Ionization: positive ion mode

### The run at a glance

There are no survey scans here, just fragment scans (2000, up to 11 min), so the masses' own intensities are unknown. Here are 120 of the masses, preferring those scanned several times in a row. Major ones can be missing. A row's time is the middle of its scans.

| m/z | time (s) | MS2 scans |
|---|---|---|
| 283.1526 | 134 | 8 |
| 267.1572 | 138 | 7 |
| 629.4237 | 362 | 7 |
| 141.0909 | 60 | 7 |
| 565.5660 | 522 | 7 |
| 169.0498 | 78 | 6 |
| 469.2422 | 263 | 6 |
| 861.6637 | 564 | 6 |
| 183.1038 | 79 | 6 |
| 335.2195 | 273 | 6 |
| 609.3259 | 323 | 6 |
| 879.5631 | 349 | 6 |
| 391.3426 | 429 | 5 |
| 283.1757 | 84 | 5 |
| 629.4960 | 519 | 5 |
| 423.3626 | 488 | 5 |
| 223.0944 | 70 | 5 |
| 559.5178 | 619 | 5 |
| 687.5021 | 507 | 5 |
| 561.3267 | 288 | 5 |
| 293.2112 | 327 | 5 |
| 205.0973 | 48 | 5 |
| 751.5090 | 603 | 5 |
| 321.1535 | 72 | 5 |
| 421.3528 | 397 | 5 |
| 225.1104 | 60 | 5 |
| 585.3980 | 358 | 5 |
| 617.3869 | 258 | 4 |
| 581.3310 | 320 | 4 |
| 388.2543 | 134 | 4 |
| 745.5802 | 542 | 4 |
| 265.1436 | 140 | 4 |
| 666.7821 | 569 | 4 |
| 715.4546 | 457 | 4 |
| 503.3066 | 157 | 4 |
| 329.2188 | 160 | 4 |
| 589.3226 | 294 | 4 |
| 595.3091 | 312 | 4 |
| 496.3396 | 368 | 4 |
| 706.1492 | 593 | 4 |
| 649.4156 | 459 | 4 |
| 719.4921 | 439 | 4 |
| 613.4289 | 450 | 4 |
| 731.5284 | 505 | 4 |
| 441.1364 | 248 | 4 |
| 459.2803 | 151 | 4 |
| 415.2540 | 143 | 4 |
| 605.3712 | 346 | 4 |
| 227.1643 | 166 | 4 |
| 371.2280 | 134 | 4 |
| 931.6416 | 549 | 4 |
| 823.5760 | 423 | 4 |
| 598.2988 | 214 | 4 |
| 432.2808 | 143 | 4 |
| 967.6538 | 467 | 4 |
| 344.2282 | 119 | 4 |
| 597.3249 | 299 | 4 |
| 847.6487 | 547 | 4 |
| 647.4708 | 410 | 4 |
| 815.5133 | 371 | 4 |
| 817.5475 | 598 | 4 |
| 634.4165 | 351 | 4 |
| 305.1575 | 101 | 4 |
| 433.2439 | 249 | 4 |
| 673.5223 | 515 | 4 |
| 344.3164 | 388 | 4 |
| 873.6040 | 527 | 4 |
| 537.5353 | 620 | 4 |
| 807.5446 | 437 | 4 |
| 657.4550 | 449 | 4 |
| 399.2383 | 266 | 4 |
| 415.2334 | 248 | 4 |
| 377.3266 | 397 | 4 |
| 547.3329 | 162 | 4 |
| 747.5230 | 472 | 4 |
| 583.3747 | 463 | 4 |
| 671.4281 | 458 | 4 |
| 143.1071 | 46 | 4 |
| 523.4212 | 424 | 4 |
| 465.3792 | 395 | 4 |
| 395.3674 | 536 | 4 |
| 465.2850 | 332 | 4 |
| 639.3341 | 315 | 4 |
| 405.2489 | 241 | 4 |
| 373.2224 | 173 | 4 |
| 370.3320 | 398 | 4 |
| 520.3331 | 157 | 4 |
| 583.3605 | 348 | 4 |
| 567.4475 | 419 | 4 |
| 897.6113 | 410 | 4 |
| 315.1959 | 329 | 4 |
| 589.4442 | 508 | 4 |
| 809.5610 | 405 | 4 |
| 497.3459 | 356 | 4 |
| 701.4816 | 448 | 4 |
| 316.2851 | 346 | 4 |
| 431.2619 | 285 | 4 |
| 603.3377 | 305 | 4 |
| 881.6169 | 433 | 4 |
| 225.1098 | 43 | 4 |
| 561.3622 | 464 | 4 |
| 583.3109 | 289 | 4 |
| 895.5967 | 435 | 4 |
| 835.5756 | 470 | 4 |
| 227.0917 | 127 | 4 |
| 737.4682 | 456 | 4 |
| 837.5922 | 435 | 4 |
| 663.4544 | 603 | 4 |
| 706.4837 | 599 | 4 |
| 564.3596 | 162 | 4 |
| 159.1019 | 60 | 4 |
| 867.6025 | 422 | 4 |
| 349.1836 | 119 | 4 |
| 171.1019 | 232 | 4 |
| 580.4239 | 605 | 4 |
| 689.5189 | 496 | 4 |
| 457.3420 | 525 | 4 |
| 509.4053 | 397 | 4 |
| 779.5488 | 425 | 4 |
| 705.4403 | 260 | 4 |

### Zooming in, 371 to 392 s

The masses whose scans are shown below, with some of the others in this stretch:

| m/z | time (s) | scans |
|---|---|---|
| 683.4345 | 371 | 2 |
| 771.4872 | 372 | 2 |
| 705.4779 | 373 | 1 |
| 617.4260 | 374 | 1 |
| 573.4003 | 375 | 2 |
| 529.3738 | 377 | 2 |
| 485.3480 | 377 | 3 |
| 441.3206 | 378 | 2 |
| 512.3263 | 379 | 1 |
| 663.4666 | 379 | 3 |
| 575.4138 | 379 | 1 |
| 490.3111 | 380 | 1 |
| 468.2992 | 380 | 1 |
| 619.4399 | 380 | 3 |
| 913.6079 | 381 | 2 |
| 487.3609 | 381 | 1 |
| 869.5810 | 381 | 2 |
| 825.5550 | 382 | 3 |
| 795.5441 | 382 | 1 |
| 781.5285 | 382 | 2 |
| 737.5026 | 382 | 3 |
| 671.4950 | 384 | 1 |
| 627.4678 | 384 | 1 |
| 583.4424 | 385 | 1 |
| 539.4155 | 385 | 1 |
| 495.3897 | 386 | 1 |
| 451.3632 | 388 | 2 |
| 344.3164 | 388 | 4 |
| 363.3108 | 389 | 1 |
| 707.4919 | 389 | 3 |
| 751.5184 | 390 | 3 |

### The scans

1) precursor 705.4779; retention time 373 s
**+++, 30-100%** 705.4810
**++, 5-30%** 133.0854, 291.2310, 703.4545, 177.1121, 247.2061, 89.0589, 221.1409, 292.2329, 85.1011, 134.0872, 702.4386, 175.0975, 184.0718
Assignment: [M+H]+ of C37H68O12; best candidate, uncertain: CCCCCCCCCc1ccc(OCCOCCOCCOCCOCCOCCOCCOCCOCCOCCOCCO)cc1. This scan alone may not settle the call.
Peak assignments: 85.1011 = C6H13+ | 89.0589 = C4H9O2+ | 133.0854 = C6H13O3+ | 175.0975 = C8H15O4+ | 177.1121 = C8H17O4+ | 247.2061 = C17H27O+ | 291.2310 = C19H31O2+ | 705.4810 = C37H69O12+ (precursor)
Structure candidates for C37H68O12 [M+H]+, most likely first: CCCCCCCCCc1ccc(OCCOCCOCCOCCOCCOCCOCCOCCOCCOCCOCCO)cc1 (0.65) | CCCCCC(C)(CC)c1ccc(OCCOCCOCCOCCOCCOCCOCCOCCOCCOCCOCCO)cc1 (0.03) | not listed (0.32)

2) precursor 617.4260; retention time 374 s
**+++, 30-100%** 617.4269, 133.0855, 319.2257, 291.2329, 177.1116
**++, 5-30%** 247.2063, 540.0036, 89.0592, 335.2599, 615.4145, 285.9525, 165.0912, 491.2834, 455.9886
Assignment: Nonoxynol-9, CCCCCCCCCc1ccc(OCCOCCOCCOCCOCCOCCOCCOCCOCCO)cc1 or a close isomer (C33H60O10, [M+H]+).
Peak assignments: 89.0592 = C4H9O2+ | 133.0855 = C6H13O3+ | 165.0912 = C10H13O2+ | 177.1116 = C8H17O4+ | 247.2063 = C17H27O+ | 291.2329 = C19H31O2+ | 319.2257 = C20H31O3+ | 491.2834 = C24H43O10+ | 617.4269 = C33H61O10+ (precursor)
Structure candidates for C33H60O10 [M+H]+, most likely first: Nonoxynol-9, CCCCCCCCCc1ccc(OCCOCCOCCOCCOCCOCCOCCOCCOCCO)cc1 (0.48) | CCC(C)CCC(CC)c1ccc(OCCOCCOCCOCCOCCOCCOCCOCCOCCO)cc1 (0.08) | CCC(C)CC(C)(CC)c1ccc(OCCOCCOCCOCCOCCOCCOCCOCCOCCO)cc1 (0.05) | CCCCCCCCCc1ccccc1OCCOCCOCCOCCOCCOCCOCCOCCOCCO (0.04) | not listed (0.35)

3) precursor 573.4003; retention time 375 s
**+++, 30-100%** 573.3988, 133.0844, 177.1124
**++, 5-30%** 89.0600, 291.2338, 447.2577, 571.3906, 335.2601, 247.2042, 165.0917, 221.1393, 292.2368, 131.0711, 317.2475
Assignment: Tentative composition C31H57O9+. Another ion of the same compound would help confirm this.

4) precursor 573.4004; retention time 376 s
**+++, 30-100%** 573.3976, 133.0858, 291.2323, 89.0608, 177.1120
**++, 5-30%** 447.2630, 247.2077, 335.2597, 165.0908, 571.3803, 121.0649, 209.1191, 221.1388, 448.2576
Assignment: Likely formula C31H56O9 ([M+H]+, ion C31H57O9+).
Peak assignments: 121.0649 = C8H9O+ | 165.0908 = C10H13O2+ | 291.2323 = C19H31O2+ | 335.2597 = C21H35O3+ | 573.3976 = C31H57O9+ (precursor)
Structure candidates for C31H56O9 [M+H]+, most likely first: CCCCCCC(C)(C)c1ccc(OCCOCCOCCOCCOCCOCCOCCOCCO)cc1 (0.18) | CCCCCCCCCc1ccc(OCCOCCOCCOCCOCCOCCOCCOCCO)cc1 (0.15) | not listed (0.67)

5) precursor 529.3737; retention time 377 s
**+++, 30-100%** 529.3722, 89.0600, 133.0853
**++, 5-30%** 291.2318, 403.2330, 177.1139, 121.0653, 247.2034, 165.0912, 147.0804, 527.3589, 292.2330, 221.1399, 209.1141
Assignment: Likely formula C29H52O8 ([M+H]+, ion C29H53O8+).
Peak assignments: 121.0653 = C8H9O+ | 147.0804 = C10H11O+ | 165.0912 = C10H13O2+ | 291.2318 = C19H31O2+ | 403.2330 = C20H35O8+ | 529.3722 = C29H53O8+ (precursor)
Structure candidates for C29H52O8 [M+H]+, most likely first: CCCCCCC(C)(C)c1ccc(OCCOCCOCCOCCOCCOCCOCCO)cc1 (0.09) | CCCCCCCCCc1ccc(OCCOCCOCCOCCOCCOCCOCCO)cc1 (0.08) | not listed (0.83)

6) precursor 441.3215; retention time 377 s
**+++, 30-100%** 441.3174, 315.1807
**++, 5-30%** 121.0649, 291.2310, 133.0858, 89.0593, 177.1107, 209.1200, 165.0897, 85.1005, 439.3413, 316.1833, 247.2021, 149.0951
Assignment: Small ions: 133.0858 C6H13O3+, 121.0649 C8H9O+, 89.0593 C4H9O2+, 85.1005 C6H13+.

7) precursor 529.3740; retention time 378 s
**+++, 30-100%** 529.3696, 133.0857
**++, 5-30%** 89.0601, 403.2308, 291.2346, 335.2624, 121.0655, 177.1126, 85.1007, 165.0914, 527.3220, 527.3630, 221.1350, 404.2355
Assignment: Small ions: 121.0655 C8H9O+, 89.0601 C4H9O2+, 85.1007 C6H13+.

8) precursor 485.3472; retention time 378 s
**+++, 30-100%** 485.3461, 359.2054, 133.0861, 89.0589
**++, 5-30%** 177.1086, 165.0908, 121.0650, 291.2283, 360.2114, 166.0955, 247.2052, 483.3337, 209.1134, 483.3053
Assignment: Tentatively CCCCCCCCCc1ccc(OCCOCCOCCOCCOCCOCCO)cc1 or a related isomer (C27H48O7, [M+H]+). Likely class: Benzene and substituted derivatives. This scan alone may not settle the call.
Peak assignments: 121.0650 = C8H9O+ | 165.0908 = C10H13O2+ | 247.2052 = C17H27O+ | 359.2054 = C18H31O7+ | 485.3461 = C27H49O7+ (precursor)
Structure candidates for C27H48O7 [M+H]+, most likely first: CCCCCCCCCc1ccc(OCCOCCOCCOCCOCCOCCO)cc1 (0.11) | CCCCCCC(C)(C)c1ccc(OCCOCCOCCOCCOCCOCCO)cc1 (0.10) | not listed (0.79)

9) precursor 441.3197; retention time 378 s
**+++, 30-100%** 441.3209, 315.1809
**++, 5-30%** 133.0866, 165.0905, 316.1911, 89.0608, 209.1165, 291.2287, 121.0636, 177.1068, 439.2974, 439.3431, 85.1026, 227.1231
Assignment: Tentative composition C25H45O6+.
Peak assignments: 165.0905 = C10H13O2+ | 209.1165 = C12H17O3+ | 315.1809 = C16H27O6+ | 441.3209 = C25H45O6+ (precursor)
Structure candidates for C25H44O6 [M+H]+, most likely first: CCCCCCCCCc1ccc(OCCOCCOCCOCCOCCO)cc1 (0.48) | not listed (0.52)

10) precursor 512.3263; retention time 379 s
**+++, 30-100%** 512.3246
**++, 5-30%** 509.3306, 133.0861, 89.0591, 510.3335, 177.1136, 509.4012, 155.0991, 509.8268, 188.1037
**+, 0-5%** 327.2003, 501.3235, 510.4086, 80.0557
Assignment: Small ions: 133.0861 C6H13O3+, 89.0591 C4H9O2+.

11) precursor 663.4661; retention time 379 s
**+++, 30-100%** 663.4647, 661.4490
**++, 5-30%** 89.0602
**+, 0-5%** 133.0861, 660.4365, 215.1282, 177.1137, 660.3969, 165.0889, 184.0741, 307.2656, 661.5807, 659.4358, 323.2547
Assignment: Tentative composition C33H68NaO11+. Another ion of the same compound would help confirm this.

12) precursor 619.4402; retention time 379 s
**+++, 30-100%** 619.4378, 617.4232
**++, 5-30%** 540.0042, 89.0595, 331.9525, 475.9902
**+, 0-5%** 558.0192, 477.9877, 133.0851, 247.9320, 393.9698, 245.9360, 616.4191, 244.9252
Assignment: Tentative composition C31H64NaO10+. Another ion of the same compound would help confirm this.

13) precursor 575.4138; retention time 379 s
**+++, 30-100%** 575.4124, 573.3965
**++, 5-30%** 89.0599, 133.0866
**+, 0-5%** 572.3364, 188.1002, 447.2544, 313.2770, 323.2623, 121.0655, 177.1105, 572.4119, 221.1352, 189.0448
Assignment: Tentative composition C29H60NaO9+. Another ion of the same compound would help confirm this.

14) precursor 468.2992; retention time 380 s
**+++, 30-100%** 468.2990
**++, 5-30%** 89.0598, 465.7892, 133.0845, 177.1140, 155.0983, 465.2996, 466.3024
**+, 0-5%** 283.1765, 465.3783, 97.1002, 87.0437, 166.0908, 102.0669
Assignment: Small ions: 89.0598 C4H9O2+, 87.0437 C4H7O2+.

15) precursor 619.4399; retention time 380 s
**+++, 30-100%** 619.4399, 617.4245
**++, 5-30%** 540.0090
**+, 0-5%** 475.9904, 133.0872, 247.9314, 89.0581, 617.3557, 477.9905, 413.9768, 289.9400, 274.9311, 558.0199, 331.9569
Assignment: Tentative composition C31H64NaO10+. Another ion of the same compound would help confirm this.

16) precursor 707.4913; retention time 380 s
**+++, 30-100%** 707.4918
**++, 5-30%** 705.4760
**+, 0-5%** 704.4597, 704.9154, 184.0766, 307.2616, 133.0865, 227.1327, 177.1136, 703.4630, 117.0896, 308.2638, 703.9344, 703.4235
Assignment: Tentative composition C46H69NaO2P+. This scan alone may not settle the call.

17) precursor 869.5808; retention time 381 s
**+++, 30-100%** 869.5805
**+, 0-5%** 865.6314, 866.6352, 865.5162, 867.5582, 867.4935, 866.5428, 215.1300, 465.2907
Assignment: Tentative composition C42H86NaO16+. Another ion of the same compound would help confirm this.

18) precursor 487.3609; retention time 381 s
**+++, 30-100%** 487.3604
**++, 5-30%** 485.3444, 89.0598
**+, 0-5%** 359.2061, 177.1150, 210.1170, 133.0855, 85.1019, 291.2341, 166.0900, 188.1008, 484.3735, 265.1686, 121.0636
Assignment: Composition C25H52NaO7+; not identified further. Another ion of the same compound would help confirm this.

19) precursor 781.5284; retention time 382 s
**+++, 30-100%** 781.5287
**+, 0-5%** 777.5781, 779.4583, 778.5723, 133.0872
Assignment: Tentative composition C38H78NaO14+. Another ion of the same compound would help confirm this.

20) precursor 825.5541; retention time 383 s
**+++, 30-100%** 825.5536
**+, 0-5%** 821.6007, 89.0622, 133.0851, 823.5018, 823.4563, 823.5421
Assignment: Tentative composition C40H82NaO15+. Another ion of the same compound would help confirm this.

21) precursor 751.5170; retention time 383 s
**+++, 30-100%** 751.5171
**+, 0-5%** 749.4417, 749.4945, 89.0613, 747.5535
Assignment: Tentative composition C43H77O6P2+. This scan alone may not settle the call.

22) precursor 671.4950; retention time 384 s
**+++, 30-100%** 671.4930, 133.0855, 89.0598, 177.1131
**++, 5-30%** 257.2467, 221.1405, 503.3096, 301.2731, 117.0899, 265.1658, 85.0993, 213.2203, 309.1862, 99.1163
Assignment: Likely formula C34H70O12 ([M+H]+, ion C34H71O12+).
Peak assignments: 89.0598 = C4H9O2+ | 99.1163 = C7H15+ | 133.0855 = C6H13O3+ | 177.1131 = C8H17O4+ | 257.2467 = C16H33O2+ | 265.1658 = C12H25O6+ | 301.2731 = C18H37O3+ | 309.1862 = C21H25O2+ | 671.4930 = C34H71O12+ (precursor)
Structure candidates for C34H70O12 [M+H]+, most likely first: CCCCCCCCCCCCOCCOCCOCCOCCOCCOCCOCCOCCOCCOCCOCCO (0.45) | not listed (0.55)

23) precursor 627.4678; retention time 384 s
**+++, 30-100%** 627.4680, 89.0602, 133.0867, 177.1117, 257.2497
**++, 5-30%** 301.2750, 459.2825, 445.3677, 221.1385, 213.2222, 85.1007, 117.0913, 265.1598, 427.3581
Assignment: Likely formula C32H66O11 ([M+H]+, ion C32H67O11+). Likely class: Organooxygen compounds.
Peak assignments: 85.1007 = C6H13+ | 89.0602 = C4H9O2+ | 117.0913 = C6H13O2+ | 133.0867 = C6H13O3+ | 177.1117 = C8H17O4+ | 213.2222 = C14H29O+ | 221.1385 = C10H21O5+ | 265.1598 = C19H21O+ | 301.2750 = C18H37O3+ | 627.4680 = C32H67O11+ (precursor)
Structure candidates for C32H66O11 [M+H]+, most likely first: CCCCCCCCCCCCOCCOCCOCCOCCOCCOCCOCCOCCOCCOCCO (0.46) | not listed (0.54)

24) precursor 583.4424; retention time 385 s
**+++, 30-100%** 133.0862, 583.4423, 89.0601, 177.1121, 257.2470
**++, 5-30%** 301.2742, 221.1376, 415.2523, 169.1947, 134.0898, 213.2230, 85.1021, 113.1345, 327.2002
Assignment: Tentatively Polidocanol, CCCCCCCCCCCCOCCOCCOCCOCCOCCOCCOCCOCCOCCO or a related isomer (C30H62O10, [M+H]+). Likely class: Organooxygen compounds.
Peak assignments: 85.1021 = C6H13+ | 89.0601 = C4H9O2+ | 133.0862 = C6H13O3+ | 169.1947 = C12H25+ | 177.1121 = C8H17O4+ | 221.1376 = C10H21O5+ | 257.2470 = C16H33O2+ | 301.2742 = C18H37O3+ | 327.2002 = C14H31O8+ | 415.2523 = C18H39O10+ | 583.4423 = C30H63O10+ (precursor)

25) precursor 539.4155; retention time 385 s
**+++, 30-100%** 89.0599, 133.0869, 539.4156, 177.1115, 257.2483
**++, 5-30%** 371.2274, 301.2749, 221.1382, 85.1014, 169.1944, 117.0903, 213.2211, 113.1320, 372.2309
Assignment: Tentatively Octaethylene glycol monododecyl ether, CCCCCCCCCCCCOCCOCCOCCOCCOCCOCCOCCOCCO or a related isomer (C28H58O9, [M+H]+).
Peak assignments: 85.1014 = C6H13+ | 89.0599 = C4H9O2+ | 113.1320 = C8H17+ | 117.0903 = C6H13O2+ | 133.0869 = C6H13O3+ | 169.1944 = C12H25+ | 177.1115 = C8H17O4+ | 213.2211 = C14H29O+ | 221.1382 = C10H21O5+ | 257.2483 = C16H33O2+ | 301.2749 = C18H37O3+ | 371.2274 = C16H35O9+ | 539.4156 = C28H59O9+ (precursor)

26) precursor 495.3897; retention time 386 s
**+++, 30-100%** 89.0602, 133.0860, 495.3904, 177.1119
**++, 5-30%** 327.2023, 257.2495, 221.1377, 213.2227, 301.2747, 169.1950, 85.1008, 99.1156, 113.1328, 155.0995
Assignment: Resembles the [M+H]+ spectrum of Laureth-5 (CCCCCCCCCCCCOCCOCCOCCOCCOCCO, m/z 407.3367); the precursor differs by +C4H8O2. Likely C26H54O8, observed as [M+H]+. The link is tentative.
Peak assignments: 85.1008 = C6H13+ | 89.0602 = C4H9O2+ | 113.1328 = C8H17+ | 133.0860 = C6H13O3+ | 169.1950 = C12H25+ | 177.1119 = C8H17O4+ | 221.1377 = C10H21O5+ | 327.2023 = C14H31O8+ | 495.3904 = C26H55O8+ (precursor)

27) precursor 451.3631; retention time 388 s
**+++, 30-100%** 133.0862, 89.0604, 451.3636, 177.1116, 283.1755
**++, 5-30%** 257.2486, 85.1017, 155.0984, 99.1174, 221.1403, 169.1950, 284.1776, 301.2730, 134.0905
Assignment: Level 3: related to the [M+H]+ ion of Laureth-5, CCCCCCCCCCCCOCCOCCOCCOCCOCCO, with +C2H4O (+44.0262 Da). Formula C24H50O7, [M+H]+. The scaffold is a hypothesis.
Peak assignments: 85.1017 = C6H13+ | 99.1174 = C7H15+ | 169.1950 = C12H25+ | 283.1755 = C12H27O7+ | 451.3636 = C24H51O7+ (precursor)

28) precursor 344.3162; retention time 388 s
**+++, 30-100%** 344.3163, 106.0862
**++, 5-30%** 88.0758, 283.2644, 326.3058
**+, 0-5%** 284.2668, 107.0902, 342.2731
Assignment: Likely N,N-bis(2-hydroxyethyl)hexadecanamide, CCCCCCCCCCCCCCCC(=O)N(CCO)CCO or a close isomer (C20H41NO3, [M+H]+). Likely class: Fatty Acyls.
Peak assignments: 88.0758 = C4H10NO+ | 106.0862 = C4H12NO2+ | 283.2644 = C18H35O2+ (C2H7NO lost) | 326.3058 = C20H40NO2+ (H2O lost) | 344.3163 = C20H42NO3+ (precursor)

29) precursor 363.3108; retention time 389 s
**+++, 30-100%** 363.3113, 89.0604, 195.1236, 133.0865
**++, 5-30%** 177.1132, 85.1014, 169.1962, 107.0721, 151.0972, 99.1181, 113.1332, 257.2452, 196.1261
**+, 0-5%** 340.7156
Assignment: Tentatively 3,6,9,12-Tetraoxatetracosan-1-ol, CCCCCCCCCCCCOCCOCCOCCOCCO or a related isomer (C20H42O5, [M+H]+). Likely class: Organooxygen compounds.
Peak assignments: 85.1014 = C6H13+ | 113.1332 = C8H17+ | 151.0972 = C6H15O4+ | 195.1236 = C8H19O5+ | 363.3113 = C20H43O5+ (precursor)
Structure candidates for C20H42O5 [M+H]+, most likely first: 3,6,9,12-Tetraoxatetracosan-1-ol, CCCCCCCCCCCCOCCOCCOCCOCCO (0.41) | not listed (0.59)

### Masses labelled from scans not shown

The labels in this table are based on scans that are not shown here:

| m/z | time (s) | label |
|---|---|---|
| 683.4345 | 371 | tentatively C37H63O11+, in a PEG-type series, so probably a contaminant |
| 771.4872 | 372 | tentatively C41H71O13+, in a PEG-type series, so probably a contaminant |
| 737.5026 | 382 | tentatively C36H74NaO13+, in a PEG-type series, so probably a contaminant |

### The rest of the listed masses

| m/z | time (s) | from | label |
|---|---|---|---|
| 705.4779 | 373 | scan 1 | tentatively CCCCCCCCCc1ccc(OCCOCCOCCOCCOCCOCCOCCOCCOCCOCCOCCO)cc1, C37H68O12 [M+H]+, usually a lab contaminant |
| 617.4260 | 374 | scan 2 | Nonoxynol-9 or an isomer, C33H60O10 [M+H]+, usually a lab contaminant |
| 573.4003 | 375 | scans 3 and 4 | probably C31H56O9 [M+H]+, in a PEG-type series, so probably a contaminant |
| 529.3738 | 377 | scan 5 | probably C29H52O8 [M+H]+, in a PEG-type series, so probably a contaminant |
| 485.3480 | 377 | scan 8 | tentatively CCCCCCCCCc1ccc(OCCOCCOCCOCCOCCOCCO)cc1 or an isomer, C27H48O7 [M+H]+, usually a lab contaminant |
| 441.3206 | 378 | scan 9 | tentatively C25H45O6+, in a PEG-type series, so probably a contaminant |
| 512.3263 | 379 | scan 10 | not assigned |
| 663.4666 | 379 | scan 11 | tentatively C33H68NaO11+ |
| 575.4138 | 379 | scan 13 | tentatively C29H60NaO9+ |
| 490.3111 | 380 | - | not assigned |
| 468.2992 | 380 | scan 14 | not assigned |
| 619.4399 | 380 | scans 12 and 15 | tentatively C31H64NaO10+ |
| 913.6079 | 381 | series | likely a PEG-type polymer or detergent, in a series 44.026 Da apart in neutral mass |
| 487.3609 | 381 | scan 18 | probably C25H52NaO7+ |
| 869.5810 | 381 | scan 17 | tentatively C42H86NaO16+, in a PEG-type series, so probably a contaminant |
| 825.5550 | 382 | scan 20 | tentatively C40H82NaO15+, in a PEG-type series, so probably a contaminant |
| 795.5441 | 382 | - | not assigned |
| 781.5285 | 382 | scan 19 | tentatively C38H78NaO14+, in a PEG-type series, so probably a contaminant |
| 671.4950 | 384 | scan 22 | probably C34H70O12 [M+H]+, in a PEG-type series, so probably a contaminant |
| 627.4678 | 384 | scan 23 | probably C32H66O11 [M+H]+, in a PEG-type series, so probably a contaminant |
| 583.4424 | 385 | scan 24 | tentatively Polidocanol or an isomer, C30H62O10 [M+H]+, usually a lab contaminant |
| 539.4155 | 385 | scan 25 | tentatively Octaethylene glycol monododecyl ether or an isomer, C28H58O9 [M+H]+, usually a lab contaminant |
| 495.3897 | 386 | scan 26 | probably C26H54O8 [M+H]+, in a PEG-type series, so probably a contaminant |
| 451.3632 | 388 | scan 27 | probably C24H50O7 [M+H]+, in a PEG-type series, so probably a contaminant |
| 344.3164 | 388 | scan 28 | likely N,N-bis(2-hydroxyethyl)hexadecanamide or an isomer, C20H41NO3 [M+H]+, usually a lab contaminant |
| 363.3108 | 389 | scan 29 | tentatively 3,6,9,12-Tetraoxatetracosan-1-ol or an isomer, C20H42O5 [M+H]+, usually a lab contaminant |
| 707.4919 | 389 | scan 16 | tentatively C46H69NaO2P+ |
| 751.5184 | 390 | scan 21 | tentatively C43H77O6P2+ |